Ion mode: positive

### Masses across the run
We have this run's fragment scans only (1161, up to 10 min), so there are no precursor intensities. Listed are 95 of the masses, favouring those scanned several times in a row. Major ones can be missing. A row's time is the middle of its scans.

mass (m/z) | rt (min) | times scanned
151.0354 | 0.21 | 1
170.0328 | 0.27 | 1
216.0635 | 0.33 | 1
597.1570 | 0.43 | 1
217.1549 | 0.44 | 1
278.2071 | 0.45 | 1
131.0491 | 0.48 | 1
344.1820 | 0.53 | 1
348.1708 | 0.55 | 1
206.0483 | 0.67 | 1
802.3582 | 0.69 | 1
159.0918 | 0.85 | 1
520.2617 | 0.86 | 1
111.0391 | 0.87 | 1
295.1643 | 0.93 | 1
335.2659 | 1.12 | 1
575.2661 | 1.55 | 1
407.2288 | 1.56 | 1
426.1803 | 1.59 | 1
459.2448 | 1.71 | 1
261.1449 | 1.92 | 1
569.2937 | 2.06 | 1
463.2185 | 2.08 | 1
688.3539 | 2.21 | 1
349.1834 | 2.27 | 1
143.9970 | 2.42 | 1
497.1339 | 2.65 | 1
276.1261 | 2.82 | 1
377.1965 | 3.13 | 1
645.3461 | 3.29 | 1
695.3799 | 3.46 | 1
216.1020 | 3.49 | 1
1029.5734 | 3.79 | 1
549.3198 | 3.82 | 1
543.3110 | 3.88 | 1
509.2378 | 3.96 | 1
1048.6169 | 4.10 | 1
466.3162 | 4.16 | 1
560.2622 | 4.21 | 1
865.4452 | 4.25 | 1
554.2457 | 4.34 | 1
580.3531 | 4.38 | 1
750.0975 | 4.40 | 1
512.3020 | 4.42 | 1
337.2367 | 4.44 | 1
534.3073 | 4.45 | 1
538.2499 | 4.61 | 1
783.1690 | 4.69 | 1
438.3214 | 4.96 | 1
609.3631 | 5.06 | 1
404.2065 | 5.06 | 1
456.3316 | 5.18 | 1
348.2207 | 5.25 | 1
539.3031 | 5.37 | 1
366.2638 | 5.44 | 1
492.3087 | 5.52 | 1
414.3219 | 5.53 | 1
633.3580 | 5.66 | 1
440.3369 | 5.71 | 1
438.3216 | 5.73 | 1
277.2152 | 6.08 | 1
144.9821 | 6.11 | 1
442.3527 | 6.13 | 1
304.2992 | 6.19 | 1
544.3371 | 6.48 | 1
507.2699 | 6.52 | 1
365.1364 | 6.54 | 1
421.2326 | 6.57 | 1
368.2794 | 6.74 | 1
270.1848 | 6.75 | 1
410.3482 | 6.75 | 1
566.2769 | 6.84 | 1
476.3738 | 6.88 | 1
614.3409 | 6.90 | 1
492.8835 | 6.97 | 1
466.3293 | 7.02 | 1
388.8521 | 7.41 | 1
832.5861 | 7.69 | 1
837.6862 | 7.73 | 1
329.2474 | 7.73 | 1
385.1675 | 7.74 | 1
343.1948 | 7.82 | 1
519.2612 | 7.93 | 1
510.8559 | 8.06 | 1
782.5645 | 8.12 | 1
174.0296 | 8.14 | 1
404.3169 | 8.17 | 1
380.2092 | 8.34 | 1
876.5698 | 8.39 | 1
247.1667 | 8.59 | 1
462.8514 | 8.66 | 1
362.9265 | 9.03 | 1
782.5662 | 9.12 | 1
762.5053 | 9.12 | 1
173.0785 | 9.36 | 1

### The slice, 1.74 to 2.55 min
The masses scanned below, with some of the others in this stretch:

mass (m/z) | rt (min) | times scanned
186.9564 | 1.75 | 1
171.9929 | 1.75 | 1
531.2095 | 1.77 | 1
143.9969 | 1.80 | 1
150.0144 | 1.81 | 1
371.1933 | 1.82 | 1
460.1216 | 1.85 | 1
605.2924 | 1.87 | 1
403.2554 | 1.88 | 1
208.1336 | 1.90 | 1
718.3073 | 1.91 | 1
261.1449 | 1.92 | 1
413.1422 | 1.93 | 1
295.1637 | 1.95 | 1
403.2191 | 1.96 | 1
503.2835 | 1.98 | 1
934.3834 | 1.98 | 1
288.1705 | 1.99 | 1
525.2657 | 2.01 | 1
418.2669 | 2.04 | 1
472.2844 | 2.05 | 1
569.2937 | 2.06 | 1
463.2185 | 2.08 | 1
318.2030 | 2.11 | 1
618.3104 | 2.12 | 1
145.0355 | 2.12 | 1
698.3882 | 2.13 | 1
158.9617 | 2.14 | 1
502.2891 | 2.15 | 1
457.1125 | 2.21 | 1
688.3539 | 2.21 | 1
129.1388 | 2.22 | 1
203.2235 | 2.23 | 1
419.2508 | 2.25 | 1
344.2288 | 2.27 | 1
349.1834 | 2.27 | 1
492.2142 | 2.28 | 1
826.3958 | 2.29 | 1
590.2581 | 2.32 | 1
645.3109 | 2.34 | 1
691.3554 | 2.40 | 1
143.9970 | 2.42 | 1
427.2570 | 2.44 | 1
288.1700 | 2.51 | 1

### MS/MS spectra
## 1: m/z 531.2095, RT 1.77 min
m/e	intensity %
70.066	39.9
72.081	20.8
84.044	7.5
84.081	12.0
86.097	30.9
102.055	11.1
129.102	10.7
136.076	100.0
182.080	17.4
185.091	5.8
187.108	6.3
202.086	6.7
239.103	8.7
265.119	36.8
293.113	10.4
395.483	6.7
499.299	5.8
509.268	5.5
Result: C25H31N4O9+; most likely C25H30N4O9 as [M+H]+. No structure assigned. Estimated probability 0.96. Class: Polypeptides.
Fragment ions:
- 70.066 C4H8N+
- 72.081 C4H10N+
- 84.044 C4H6NO+
- 84.081 C5H10N+
- 86.097 C5H12N+
- 102.055 C4H8NO2+
- 129.102 C6H13N2O+
- 136.076 C8H10NO+
- 182.080 C9H12NO3+
- 187.108 C8H15N2O3+
- 202.086 C12H12NO2+
- 239.103 C11H15N2O4+
- 265.119 C13H17N2O4+
- 293.113 C14H17N2O5+
Candidates for C25H30N4O9 [M+H]+, with the chance of each:
- NC(Cc1ccc(O)cc1)C(=O)NC(CCC(=O)O)C(=O)NCC(=O)NC(Cc1ccc(O)cc1)C(=O)O (in silico) (22%)
- none of these (78%)

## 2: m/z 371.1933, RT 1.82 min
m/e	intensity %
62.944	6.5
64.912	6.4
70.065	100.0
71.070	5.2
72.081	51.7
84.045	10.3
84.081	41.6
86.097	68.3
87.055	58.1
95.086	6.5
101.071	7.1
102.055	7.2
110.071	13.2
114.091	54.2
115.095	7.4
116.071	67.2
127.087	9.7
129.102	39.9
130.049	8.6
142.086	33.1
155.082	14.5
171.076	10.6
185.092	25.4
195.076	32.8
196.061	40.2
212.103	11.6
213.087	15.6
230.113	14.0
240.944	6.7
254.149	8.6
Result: C16H27N4O6+; most likely C16H26N4O6 as [M+H]+. No structure assigned. Estimated probability 0.98.
Fragment ions:
- 70.065 C4H8N+
- 72.081 C4H10N+
- 84.045 C4H6NO+
- 84.081 C5H10N+
- 86.097 C5H12N+
- 87.055 C3H7N2O+
- 95.086 C7H11+
- 101.071 C4H9N2O+
- 102.055 C4H8NO2+
- 110.071 C5H8N3+
- 114.091 C6H12NO+
- 116.071 C5H10NO2+
- 127.087 C6H11N2O+
- 129.102 C6H13N2O+
- 130.049 C5H8NO3+
- 142.086 C7H12NO2+
- 155.082 C7H11N2O2+
- 171.076 C7H11N2O3+
- 185.092 C8H13N2O3+
- 195.076 C9H11N2O3+
- 196.061 C9H10NO4+
- 212.103 C9H14N3O3+
- 213.087 C9H13N2O4+
- 230.113 C9H16N3O4+
- 254.149 C12H20N3O3+
Candidates for C16H26N4O6 [M+H]+, with the chance of each:
- CC(=O)NC(C(=O)NC(CC(N)=O)C(=O)N1CCCC1C(=O)O)C(C)C (in silico) (10%)
- none of these (90%)

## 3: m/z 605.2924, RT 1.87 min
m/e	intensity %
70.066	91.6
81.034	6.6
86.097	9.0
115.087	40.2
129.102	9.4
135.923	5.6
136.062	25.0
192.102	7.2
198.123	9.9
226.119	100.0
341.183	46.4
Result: C28H41N6O9+; most likely C28H40N6O9 as [M+H]+. No structure assigned. Estimated probability 0.96.
Fragment ions:
- 70.066 C4H8N+
- 81.034 C5H5O+
- 86.097 C5H12N+
- 115.087 C5H11N2O+
- 129.102 C6H13N2O+
- 136.062 C5H6N5+
- 192.102 C11H14NO2+
- 198.123 C9H16N3O2+
- 226.119 C10H16N3O3+
Candidates for C28H40N6O9 [M+H]+, with the chance of each:
- CC(O)C(N)C(=O)NC(Cc1ccc(O)cc1)C(=O)N1CCCC1C(=O)NC(CCC(N)=O)C(=O)N1CCCC1C(=O)O (in silico) (8%)
- CC(O)C(NC(=O)C(N)Cc1ccc(O)cc1)C(=O)N1CCCC1C(=O)NC(CCC(N)=O)C(=O)N1CCCC1C(=O)O (in silico) (4%)
- none of these (88%)

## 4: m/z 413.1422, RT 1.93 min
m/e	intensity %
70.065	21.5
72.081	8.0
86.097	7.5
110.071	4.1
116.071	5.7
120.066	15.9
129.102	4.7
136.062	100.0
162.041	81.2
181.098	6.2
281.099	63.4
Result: Formula C15H20N6O8, ion [M+H]+. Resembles N6-Threonylcarbamoyladenosine (CC(O)C(NC(=O)Nc1ncnc2c1ncn2C1OC(CO)C(O)C1O)C(=O)O) but not peak for peak; possibly an isomer.
Fragment ions:
- 120.066 C4H10NO3+
- 136.062 C5H6N5+
- 162.041 C6H4N5O+
- 281.099 C10H13N6O4+

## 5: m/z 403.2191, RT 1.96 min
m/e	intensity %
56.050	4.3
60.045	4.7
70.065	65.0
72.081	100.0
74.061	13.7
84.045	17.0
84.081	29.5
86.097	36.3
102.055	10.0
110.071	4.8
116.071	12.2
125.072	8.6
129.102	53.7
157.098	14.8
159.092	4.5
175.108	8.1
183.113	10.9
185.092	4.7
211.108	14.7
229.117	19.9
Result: C17H31N4O7+; most likely C17H30N4O7 as [M+H]+. No structure assigned. Estimated probability 0.91.
Fragment ions:
- 56.050 C3H6N+
- 60.045 C2H6NO+
- 70.065 C4H8N+
- 72.081 C4H10N+
- 74.061 C3H8NO+
- 84.045 C4H6NO+
- 84.081 C5H10N+
- 86.097 C5H12N+
- 102.055 C4H8NO2+
- 110.071 C5H8N3+
- 116.071 C5H10NO2+
- 125.072 C6H9N2O+
- 129.102 C6H13N2O+
- 157.098 C7H13N2O2+
- 159.092 C10H11N2+
- 175.108 C7H15N2O3+
- 183.113 C9H15N2O2+
- 185.092 C8H13N2O3+
- 211.108 C10H15N2O3+

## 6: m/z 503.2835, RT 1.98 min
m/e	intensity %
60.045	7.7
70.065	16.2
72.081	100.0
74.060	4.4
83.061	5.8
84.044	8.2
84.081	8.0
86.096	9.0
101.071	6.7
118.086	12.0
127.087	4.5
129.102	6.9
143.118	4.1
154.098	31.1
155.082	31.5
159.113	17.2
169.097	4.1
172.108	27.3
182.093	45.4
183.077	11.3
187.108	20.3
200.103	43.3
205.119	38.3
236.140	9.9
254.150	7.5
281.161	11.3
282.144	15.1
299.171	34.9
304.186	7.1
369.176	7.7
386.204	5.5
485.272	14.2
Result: C21H39N6O8+; most likely C21H38N6O8 as [M+H]+. No structure assigned. Estimated probability 0.94. Class: Carboxylic acids and derivatives.
Fragment ions:
- 60.045 C2H6NO+
- 70.065 C4H8N+
- 72.081 C4H10N+
- 74.060 C3H8NO+
- 83.061 C4H7N2+
- 84.044 C4H6NO+
- 84.081 C5H10N+
- 86.096 C5H12N+
- 101.071 C4H9N2O+
- 118.086 C5H12NO2+
- 127.087 C6H11N2O+
- 129.102 C6H13N2O+
- 143.118 C7H15N2O+
- 154.098 C7H12N3O+
- 155.082 C7H11N2O2+
- 159.113 C7H15N2O2+
- 169.097 C8H13N2O2+
- 172.108 C7H14N3O2+
- 182.093 C8H12N3O2+
- 183.077 C8H11N2O3+
- 187.108 C8H15N2O3+
- 200.103 C8H14N3O3+
- 205.119 C8H17N2O4+
- 236.140 C12H18N3O2+
- 254.150 C12H20N3O3+
- 282.144 C13H20N3O4+
- 369.176 C16H25N4O6+
- 386.204 C16H28N5O6+
- 485.272 C21H37N6O7+ loss of H2O
Candidates for C21H38N6O8 [M+H]+, with the chance of each:
- CC(NC(=O)C(N)CCC(N)=O)C(=O)NC(C(=O)NC(CO)C(=O)NC(C(=O)O)C(C)C)C(C)C (in silico) (22%)
- none of these (78%)

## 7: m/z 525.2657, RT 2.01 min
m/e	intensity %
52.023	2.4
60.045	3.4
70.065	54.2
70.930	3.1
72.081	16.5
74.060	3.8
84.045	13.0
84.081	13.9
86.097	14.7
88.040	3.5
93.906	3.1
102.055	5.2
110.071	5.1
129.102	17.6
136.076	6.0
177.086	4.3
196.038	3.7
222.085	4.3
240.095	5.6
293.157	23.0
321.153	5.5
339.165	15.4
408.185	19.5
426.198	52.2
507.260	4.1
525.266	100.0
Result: Elutes with scan 6, and together they fit one molecule, C21H38N6O8, as [M+H]+ there and [M+Na]+ here. So this ion is probably C21H38N6NaO8+.
Fragment ions:
- 60.045 C2H6NO+
- 70.065 C4H8N+
- 72.081 C4H10N+
- 74.060 C3H8NO+
- 84.045 C4H6NO+
- 84.081 C5H10N+
- 86.097 C5H12N+
- 88.040 C3H6NO2+
- 102.055 C4H8NO2+
- 110.071 C5H8N3+
- 129.102 C6H13N2O+
- 136.076 C8H10NO+
- 222.085 C8H13N3NaO3+
- 293.157 C9H21N6O5+
- 339.165 C13H24N4NaO5+
- 408.185 C16H27N5NaO6+
- 525.266 C21H38N6NaO8+ (precursor)
Candidates for C21H38N6O8 [M+Na]+, with the chance of each:
- CC(NC(=O)C(N)CCC(N)=O)C(=O)NC(C(=O)NC(CO)C(=O)NC(C(=O)O)C(C)C)C(C)C (in silico) (20%)
- none of these (80%)

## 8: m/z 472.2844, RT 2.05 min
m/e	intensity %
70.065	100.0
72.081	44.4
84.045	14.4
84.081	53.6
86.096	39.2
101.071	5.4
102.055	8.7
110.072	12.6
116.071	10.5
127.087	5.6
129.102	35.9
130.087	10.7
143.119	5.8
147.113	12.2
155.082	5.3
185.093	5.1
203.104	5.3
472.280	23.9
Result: Small ions: 155.082 C7H11N2O2+, 147.113 C6H15N2O2+, 143.119 C7H15N2O+, 130.087 C6H12NO2+, 129.102 C6H13N2O+, 127.087 C6H11N2O+, 116.071 C5H10NO2+, 110.072 C5H8N3+, 102.055 C4H8NO2+, 101.071 C4H9N2O+, 86.096 C5H12N+, 84.081 C5H10N+, 84.045 C4H6NO+, 72.081 C4H10N+, 70.065 C4H8N+. Often a marker: 86.096 (leucine or isoleucine immonium), 84.081 (lysine or pipecolate immonium), 70.065 (proline immonium); isomers are possible. Ranked ion formulas (unconfirmed): C23H42N3O5S+ 0.43.

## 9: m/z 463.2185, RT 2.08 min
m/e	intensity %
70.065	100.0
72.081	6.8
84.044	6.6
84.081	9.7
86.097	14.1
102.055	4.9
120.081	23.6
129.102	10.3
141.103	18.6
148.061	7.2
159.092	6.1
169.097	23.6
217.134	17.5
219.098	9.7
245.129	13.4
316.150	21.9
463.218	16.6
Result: C22H31N4O7+; most likely C22H30N4O7 as [M+H]+. No structure assigned. Estimated probability 0.99.
Fragment ions:
- 70.065 C4H8N+
- 72.081 C4H10N+
- 84.044 C4H6NO+
- 84.081 C5H10N+
- 86.097 C5H12N+
- 102.055 C4H8NO2+
- 120.081 C8H10N+
- 129.102 C6H13N2O+
- 141.103 C7H13N2O+
- 148.061 C5H10NO4+
- 159.092 C10H11N2+
- 169.097 C8H13N2O2+
- 217.134 C13H17N2O+
- 219.098 C8H15N2O5+
- 245.129 C14H17N2O2+
- 316.150 C13H22N3O6+
- 463.218 C22H31N4O7+ (precursor)
Candidates for C22H30N4O7 [M+H]+, with the chance of each:
- CC(NC(=O)C1CCCN1C(=O)C(N)Cc1ccccc1)C(=O)NC(CCC(=O)O)C(=O)O (in silico) (22%)
- none of these (78%)

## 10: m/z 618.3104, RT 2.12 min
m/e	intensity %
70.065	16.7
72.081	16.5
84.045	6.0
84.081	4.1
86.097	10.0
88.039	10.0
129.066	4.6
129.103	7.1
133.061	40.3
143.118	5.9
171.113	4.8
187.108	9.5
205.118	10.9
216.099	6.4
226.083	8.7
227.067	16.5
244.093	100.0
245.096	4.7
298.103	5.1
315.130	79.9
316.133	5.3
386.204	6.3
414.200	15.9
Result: C25H44N7O11+; most likely C25H43N7O11 as [M+H]+. No structure assigned. Estimated probability 0.91.
Fragment ions:
- 70.065 C4H8N+
- 72.081 C4H10N+
- 84.045 C4H6NO+
- 84.081 C5H10N+
- 86.097 C5H12N+
- 88.039 C3H6NO2+
- 129.066 C5H9N2O2+
- 129.103 C6H13N2O+
- 133.061 C4H9N2O3+
- 143.118 C7H15N2O+
- 171.113 C8H15N2O2+
- 187.108 C8H15N2O3+
- 205.118 C8H17N2O4+
- 227.067 C9H11N2O5+
- 244.093 C9H14N3O5+
- 298.103 C12H16N3O6+
Candidates for C25H43N7O11 [M+H]+, with the chance of each:
- CC(NC(=O)C(CCC(N)=O)NC(=O)C(N)CC(=O)O)C(=O)NC(C(=O)NC(CO)C(=O)NC(C(=O)O)C(C)C)C(C)C (in silico) (15%)
- none of these (85%)

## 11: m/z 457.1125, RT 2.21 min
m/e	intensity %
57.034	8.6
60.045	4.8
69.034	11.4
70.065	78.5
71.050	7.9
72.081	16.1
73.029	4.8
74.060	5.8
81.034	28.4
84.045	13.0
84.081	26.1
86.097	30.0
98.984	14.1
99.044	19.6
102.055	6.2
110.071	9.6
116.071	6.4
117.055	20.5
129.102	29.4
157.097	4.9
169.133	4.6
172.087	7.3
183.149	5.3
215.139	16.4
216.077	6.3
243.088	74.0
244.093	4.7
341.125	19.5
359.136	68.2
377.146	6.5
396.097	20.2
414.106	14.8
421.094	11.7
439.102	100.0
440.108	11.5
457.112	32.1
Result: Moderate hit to flavin mononucleotide, Cc1cc2nc3c(=O)[nH]c(=O)nc-3n(CC(O)C(O)C(O)COP(=O)(O)O)c2cc1C; C17H21N4O9P as [M+H]+. The formula is firmer than the structure.
Fragment ions:
- 57.034 C3H5O+
- 69.034 C4H5O+
- 70.065 C4H8N+
- 71.050 C4H7O+
- 72.081 C4H10N+
- 81.034 C5H5O+
- 84.081 C5H10N+
- 98.984 H4O4P+
- 99.044 C5H7O2+
- 116.071 C5H10NO2+
- 117.055 C5H9O3+
- 172.087 C10H10N3+
- 216.077 C11H10N3O2+
- 243.088 C12H11N4O2+
- 341.125 C15H22N2O5P+
- 359.136 C17H19N4O5+ loss of H3PO4
- 377.146 C17H21N4O6+ loss of HPO3
- 396.097 C16H19N3O7P+ loss of CH3NO2
- 414.106 C16H21N3O8P+ loss of HNCO
- 439.102 C17H20N4O8P+ loss of H2O
- 457.112 C17H22N4O9P+ (precursor)

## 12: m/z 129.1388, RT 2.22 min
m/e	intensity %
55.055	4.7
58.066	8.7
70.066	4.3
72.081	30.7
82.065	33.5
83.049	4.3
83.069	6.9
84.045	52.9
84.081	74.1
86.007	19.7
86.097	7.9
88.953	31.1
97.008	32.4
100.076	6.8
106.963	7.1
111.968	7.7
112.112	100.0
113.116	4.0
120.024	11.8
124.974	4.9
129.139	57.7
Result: Ion formula C7H17N2+; adduct and structure open. Possibly formed in the source. Estimated probability 0.98.
Fragment ions:
- 55.055 C4H7+ loss of C3H10N2
- 58.066 C3H8N+ loss of C4H9N
- 70.066 C4H8N+ loss of C3H9N
- 72.081 C4H10N+ loss of C3H7N
- 84.081 C5H10N+ loss of C2H7N
- 86.097 C5H12N+ loss of C2H5N
- 112.112 C7H14N+ loss of NH3
- 129.139 C7H17N2+ (precursor)

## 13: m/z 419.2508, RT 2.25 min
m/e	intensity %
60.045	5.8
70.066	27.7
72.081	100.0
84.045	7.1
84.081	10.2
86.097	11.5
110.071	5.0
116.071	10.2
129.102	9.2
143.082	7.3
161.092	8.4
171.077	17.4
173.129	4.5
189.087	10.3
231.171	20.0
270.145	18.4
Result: C18H35N4O7+; most likely C18H34N4O7 as [M+H]+. No structure assigned. Estimated probability 0.97.
Fragment ions:
- 60.045 C2H6NO+
- 70.066 C4H8N+
- 72.081 C4H10N+
- 84.045 C4H6NO+
- 84.081 C5H10N+
- 86.097 C5H12N+
- 110.071 C5H8N3+
- 116.071 C5H10NO2+
- 129.102 C6H13N2O+
- 143.082 C6H11N2O2+
- 161.092 C6H13N2O3+
- 171.077 C7H11N2O3+
- 173.129 C8H17N2O2+
- 189.087 C7H13N2O4+
- 231.171 C11H23N2O3+
- 270.145 C12H20N3O4+
Candidates for C18H34N4O7 [M+H]+, with the chance of each:
- CC(C)CC(NC(=O)C(NC(=O)C(NC(=O)C(N)CO)C(C)O)C(C)C)C(=O)O (22%)
- CCC(C)C(NC(=O)C(NC(=O)C(NC(=O)C(N)CO)C(C)O)C(C)C)C(=O)O (in silico) (3%)
- none of these (75%)

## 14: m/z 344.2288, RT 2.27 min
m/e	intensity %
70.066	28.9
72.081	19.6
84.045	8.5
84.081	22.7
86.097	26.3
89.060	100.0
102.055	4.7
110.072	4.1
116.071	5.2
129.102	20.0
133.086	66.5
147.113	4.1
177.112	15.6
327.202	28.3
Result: Ion formula C14H34NO8+; adduct and structure open. Estimated probability 1.00.
Fragment ions:
- 89.060 C4H9O2+
- 133.086 C6H13O3+
- 177.112 C8H17O4+
- 327.202 C14H31O8+ loss of NH3

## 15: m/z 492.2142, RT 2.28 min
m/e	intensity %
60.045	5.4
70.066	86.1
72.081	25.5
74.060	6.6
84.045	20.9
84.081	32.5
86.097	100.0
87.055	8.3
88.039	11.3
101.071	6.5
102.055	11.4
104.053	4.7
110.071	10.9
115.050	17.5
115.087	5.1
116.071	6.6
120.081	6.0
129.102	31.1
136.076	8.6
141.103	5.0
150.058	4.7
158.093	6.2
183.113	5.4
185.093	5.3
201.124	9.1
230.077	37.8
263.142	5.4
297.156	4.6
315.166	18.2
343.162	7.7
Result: C19H34N5O8S+; most likely C19H33N5O8S as [M+H]+. No structure assigned. Estimated probability 0.93. Class: Polypeptides.
Fragment ions:
- 60.045 C2H6NO+
- 70.066 C4H8N+
- 72.081 C4H10N+
- 74.060 C3H8NO+
- 84.045 C4H6NO+
- 84.081 C5H10N+
- 86.097 C5H12N+
- 87.055 C3H7N2O+
- 88.039 C3H6NO2+
- 101.071 C4H9N2O+
- 102.055 C4H8NO2+
- 104.053 C4H10NS+
- 110.071 C5H8N3+
- 115.050 C4H7N2O2+
- 115.087 C5H11N2O+
- 116.071 C5H10NO2+
- 120.081 C8H10N+
- 129.102 C6H13N2O+
- 136.076 C8H10NO+
- 141.103 C7H13N2O+
- 150.058 C5H12NO2S+
- 158.093 C6H12N3O2+
- 183.113 C9H15N2O2+
- 185.093 C8H13N2O3+
- 201.124 C9H17N2O3+
- 230.077 C8H12N3O5+
- 315.166 C13H23N4O5+
- 343.162 C14H23N4O6+
Candidates for C19H33N5O8S [M+H]+, with the chance of each:
- CCC(C)C(NC(=O)C(CC(=O)O)NC(=O)C(N)CC(N)=O)C(=O)NC(CCSC)C(=O)O (in silico) (8%)
- CCC(C)C(NC(=O)C(CC(N)=O)NC(=O)C(N)CC(=O)O)C(=O)NC(CCSC)C(=O)O (in silico) (3%)
- none of these (89%)

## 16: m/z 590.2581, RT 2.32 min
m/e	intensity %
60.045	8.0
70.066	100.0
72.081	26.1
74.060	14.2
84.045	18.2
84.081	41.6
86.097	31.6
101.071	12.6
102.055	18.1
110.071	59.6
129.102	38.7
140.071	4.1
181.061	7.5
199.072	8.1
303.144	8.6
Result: C26H36N7O9+; most likely C26H35N7O9 as [M+H]+. No structure assigned. Estimated probability 0.90.
Fragment ions:
- 60.045 C2H6NO+
- 70.066 C4H8N+
- 72.081 C4H10N+
- 74.060 C3H8NO+
- 84.045 C4H6NO+
- 84.081 C5H10N+
- 86.097 C5H12N+
- 101.071 C4H9N2O+
- 102.055 C4H8NO2+
- 110.071 C5H8N3+
- 129.102 C6H13N2O+
- 140.071 C7H10NO2+
- 181.061 C8H9N2O3+
- 199.072 C8H11N2O4+
Candidates for C26H35N7O9 [M+H]+, with the chance of each:
- CC(NC(=O)C(NC(=O)C(N)CC(=O)O)C(C)O)C(=O)NC(Cc1cnc[nH]1)C(=O)NC(Cc1ccccc1)C(=O)O (in silico) (4%)
- CC(NC(=O)C(CCC(=O)O)NC(=O)C(N)CO)C(=O)NC(Cc1cnc[nH]1)C(=O)NC(Cc1ccccc1)C(=O)O (in silico) (3%)
- CC(NC(=O)C(CO)NC(=O)C(N)CCC(=O)O)C(=O)NC(Cc1cnc[nH]1)C(=O)NC(Cc1ccccc1)C(=O)O (in silico) (3%)
- none of these (90%)

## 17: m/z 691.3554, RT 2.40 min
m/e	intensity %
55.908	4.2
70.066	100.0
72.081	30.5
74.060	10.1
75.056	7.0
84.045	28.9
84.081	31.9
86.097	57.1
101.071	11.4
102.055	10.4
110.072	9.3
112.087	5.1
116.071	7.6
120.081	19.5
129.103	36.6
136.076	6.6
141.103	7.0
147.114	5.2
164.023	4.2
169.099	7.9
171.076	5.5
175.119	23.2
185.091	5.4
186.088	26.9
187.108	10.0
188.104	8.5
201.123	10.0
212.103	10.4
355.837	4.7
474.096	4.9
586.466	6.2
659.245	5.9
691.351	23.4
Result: Small ions: 171.076 C7H11N2O3+, 141.103 C7H13N2O+, 136.076 C8H10NO+, 129.103 C6H13N2O+, 120.081 C8H10N+, 116.071 C5H10NO2+, 112.087 C5H10N3+, 102.055 C4H8NO2+, 101.071 C4H9N2O+, 86.097 C5H12N+, 84.081 C5H10N+, 84.045 C4H6NO+, 75.056 C2H7N2O+, 74.060 C3H8NO+, 72.081 C4H10N+, 70.066 C4H8N+. Often a marker: 120.081 (phenylalanine immonium), 86.097 (leucine or isoleucine immonium), 84.081 (lysine or pipecolate immonium); isomers are possible.

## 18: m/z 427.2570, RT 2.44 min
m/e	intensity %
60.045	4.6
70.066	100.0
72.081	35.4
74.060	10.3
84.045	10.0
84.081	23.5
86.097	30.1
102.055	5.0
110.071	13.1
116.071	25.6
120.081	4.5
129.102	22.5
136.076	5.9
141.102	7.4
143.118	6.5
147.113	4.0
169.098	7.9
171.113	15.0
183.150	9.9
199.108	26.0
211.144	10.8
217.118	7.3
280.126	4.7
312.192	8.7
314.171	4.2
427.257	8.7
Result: C20H35N4O6+; most likely C20H34N4O6 as [M+H]+. No structure assigned. Estimated probability 0.97.
Fragment ions:
- 60.045 C2H6NO+
- 70.066 C4H8N+
- 72.081 C4H10N+
- 74.060 C3H8NO+
- 84.045 C4H6NO+
- 84.081 C5H10N+
- 86.097 C5H12N+
- 102.055 C4H8NO2+
- 110.071 C5H8N3+
- 116.071 C5H10NO2+
- 120.081 C8H10N+
- 129.102 C6H13N2O+
- 136.076 C8H10NO+
- 141.102 C7H13N2O+
- 143.118 C7H15N2O+
- 147.113 C6H15N2O2+
- 169.098 C8H13N2O2+
- 171.113 C8H15N2O2+
- 183.150 C10H19N2O+
- 199.108 C9H15N2O3+
- 211.144 C11H19N2O2+
- 217.118 C9H17N2O4+
- 312.192 C15H26N3O4+
- 314.171 C14H24N3O5+
- 427.257 C20H35N4O6+ (precursor)
Candidates for C20H34N4O6 [M+H]+, with the chance of each:
- CC(C)CC(N)C(=O)N1CCCC1C(=O)NC(C(=O)N1CCCC1C(=O)O)C(C)O (in silico) (11%)
- CCC(C)C(N)C(=O)N1CCCC1C(=O)NC(C(=O)N1CCCC1C(=O)O)C(C)O (in silico) (7%)
- none of these (82%)

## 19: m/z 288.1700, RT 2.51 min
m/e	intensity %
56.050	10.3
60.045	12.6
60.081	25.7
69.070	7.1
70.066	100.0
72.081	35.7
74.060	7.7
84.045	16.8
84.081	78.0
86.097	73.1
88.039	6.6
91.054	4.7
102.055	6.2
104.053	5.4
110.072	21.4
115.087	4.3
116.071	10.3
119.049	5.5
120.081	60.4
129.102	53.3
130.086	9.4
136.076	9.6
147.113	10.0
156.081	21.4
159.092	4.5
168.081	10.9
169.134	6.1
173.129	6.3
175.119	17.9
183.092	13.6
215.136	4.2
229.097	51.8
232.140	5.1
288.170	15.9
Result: Precursor loses C3H9N to 229.097. Small ions: 173.129 C8H17N2O2+, 169.134 C9H17N2O+, 156.081 C11H10N+, 147.113 C6H15N2O2+, 136.076 C8H10NO+, 130.086 C6H12NO2+, 129.102 C6H13N2O+, 120.081 C8H10N+, 116.071 C5H10NO2+, 110.072 C5H8N3+, 102.055 C4H8NO2+, 88.039 C3H6NO2+, 86.097 C5H12N+, 84.081 C5H10N+, 84.045 C4H6NO+, 74.060 C3H8NO+, 72.081 C4H10N+, 70.066 C4H8N+, 69.070 C5H9+, 60.081 C3H10N+, 60.045 C2H6NO+, 56.050 C3H6N+. Often a marker: 120.081 (phenylalanine immonium), 110.072 (histidine immonium), 86.097 (leucine or isoleucine immonium); isomers are possible. Ranked ion formulas (unconfirmed): C16H22N3O2+ 0.31.

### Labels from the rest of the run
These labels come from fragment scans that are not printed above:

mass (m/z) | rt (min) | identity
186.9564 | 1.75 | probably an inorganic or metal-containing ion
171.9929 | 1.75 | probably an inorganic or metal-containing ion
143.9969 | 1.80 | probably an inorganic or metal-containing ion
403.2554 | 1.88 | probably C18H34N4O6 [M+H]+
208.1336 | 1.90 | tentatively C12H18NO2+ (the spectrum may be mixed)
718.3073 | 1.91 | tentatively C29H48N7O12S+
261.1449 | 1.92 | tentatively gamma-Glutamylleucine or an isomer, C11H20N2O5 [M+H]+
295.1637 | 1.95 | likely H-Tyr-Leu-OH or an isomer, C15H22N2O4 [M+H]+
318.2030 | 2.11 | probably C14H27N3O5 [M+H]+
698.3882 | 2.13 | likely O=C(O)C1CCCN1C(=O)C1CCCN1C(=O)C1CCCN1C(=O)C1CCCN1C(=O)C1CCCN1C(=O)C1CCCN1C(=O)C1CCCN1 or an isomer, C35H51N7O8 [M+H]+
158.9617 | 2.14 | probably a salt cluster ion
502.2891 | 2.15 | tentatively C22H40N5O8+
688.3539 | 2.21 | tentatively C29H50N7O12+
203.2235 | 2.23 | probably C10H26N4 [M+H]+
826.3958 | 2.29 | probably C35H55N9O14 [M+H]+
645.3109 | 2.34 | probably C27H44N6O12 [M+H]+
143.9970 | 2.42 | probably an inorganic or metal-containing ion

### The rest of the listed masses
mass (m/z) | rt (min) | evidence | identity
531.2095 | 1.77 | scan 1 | probably C25H30N4O9 [M+H]+
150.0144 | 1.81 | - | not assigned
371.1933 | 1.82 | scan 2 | probably C16H26N4O6 [M+H]+
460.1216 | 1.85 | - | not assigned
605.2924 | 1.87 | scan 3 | probably C28H40N6O9 [M+H]+
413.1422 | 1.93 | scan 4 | tentatively N6-Threonylcarbamoyladenosine or an isomer, C15H20N6O8 [M+H]+
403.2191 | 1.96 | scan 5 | probably C17H30N4O7 [M+H]+
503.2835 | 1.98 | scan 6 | probably C21H38N6O8 [M+H]+
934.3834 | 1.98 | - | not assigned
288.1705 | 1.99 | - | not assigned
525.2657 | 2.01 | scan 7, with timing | probably [M+Na]+ of the molecule that gives 503.2835 (C21H38N6O8)
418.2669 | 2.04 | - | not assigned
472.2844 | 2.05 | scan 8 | not assigned
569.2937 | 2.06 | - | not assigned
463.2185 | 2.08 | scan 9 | probably C22H30N4O7 [M+H]+
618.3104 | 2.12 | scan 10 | probably C25H43N7O11 [M+H]+
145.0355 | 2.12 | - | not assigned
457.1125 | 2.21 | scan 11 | tentatively flavin mononucleotide or an isomer, C17H21N4O9P [M+H]+
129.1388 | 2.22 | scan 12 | C7H17N2+
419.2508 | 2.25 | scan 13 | probably C18H34N4O7 [M+H]+
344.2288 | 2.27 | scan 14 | C14H34NO8+
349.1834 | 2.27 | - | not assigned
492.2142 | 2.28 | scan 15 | probably C19H33N5O8S [M+H]+
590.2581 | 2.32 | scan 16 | probably C26H35N7O9 [M+H]+
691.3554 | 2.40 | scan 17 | not assigned
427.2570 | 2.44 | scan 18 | probably C20H34N4O6 [M+H]+
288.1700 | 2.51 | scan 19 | not assigned

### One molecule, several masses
- At 1.98 min, 2 masses probably come from one molecule, C21H38N6O8: 503.2835 [M+H]+ and 525.2657 [M+Na]+.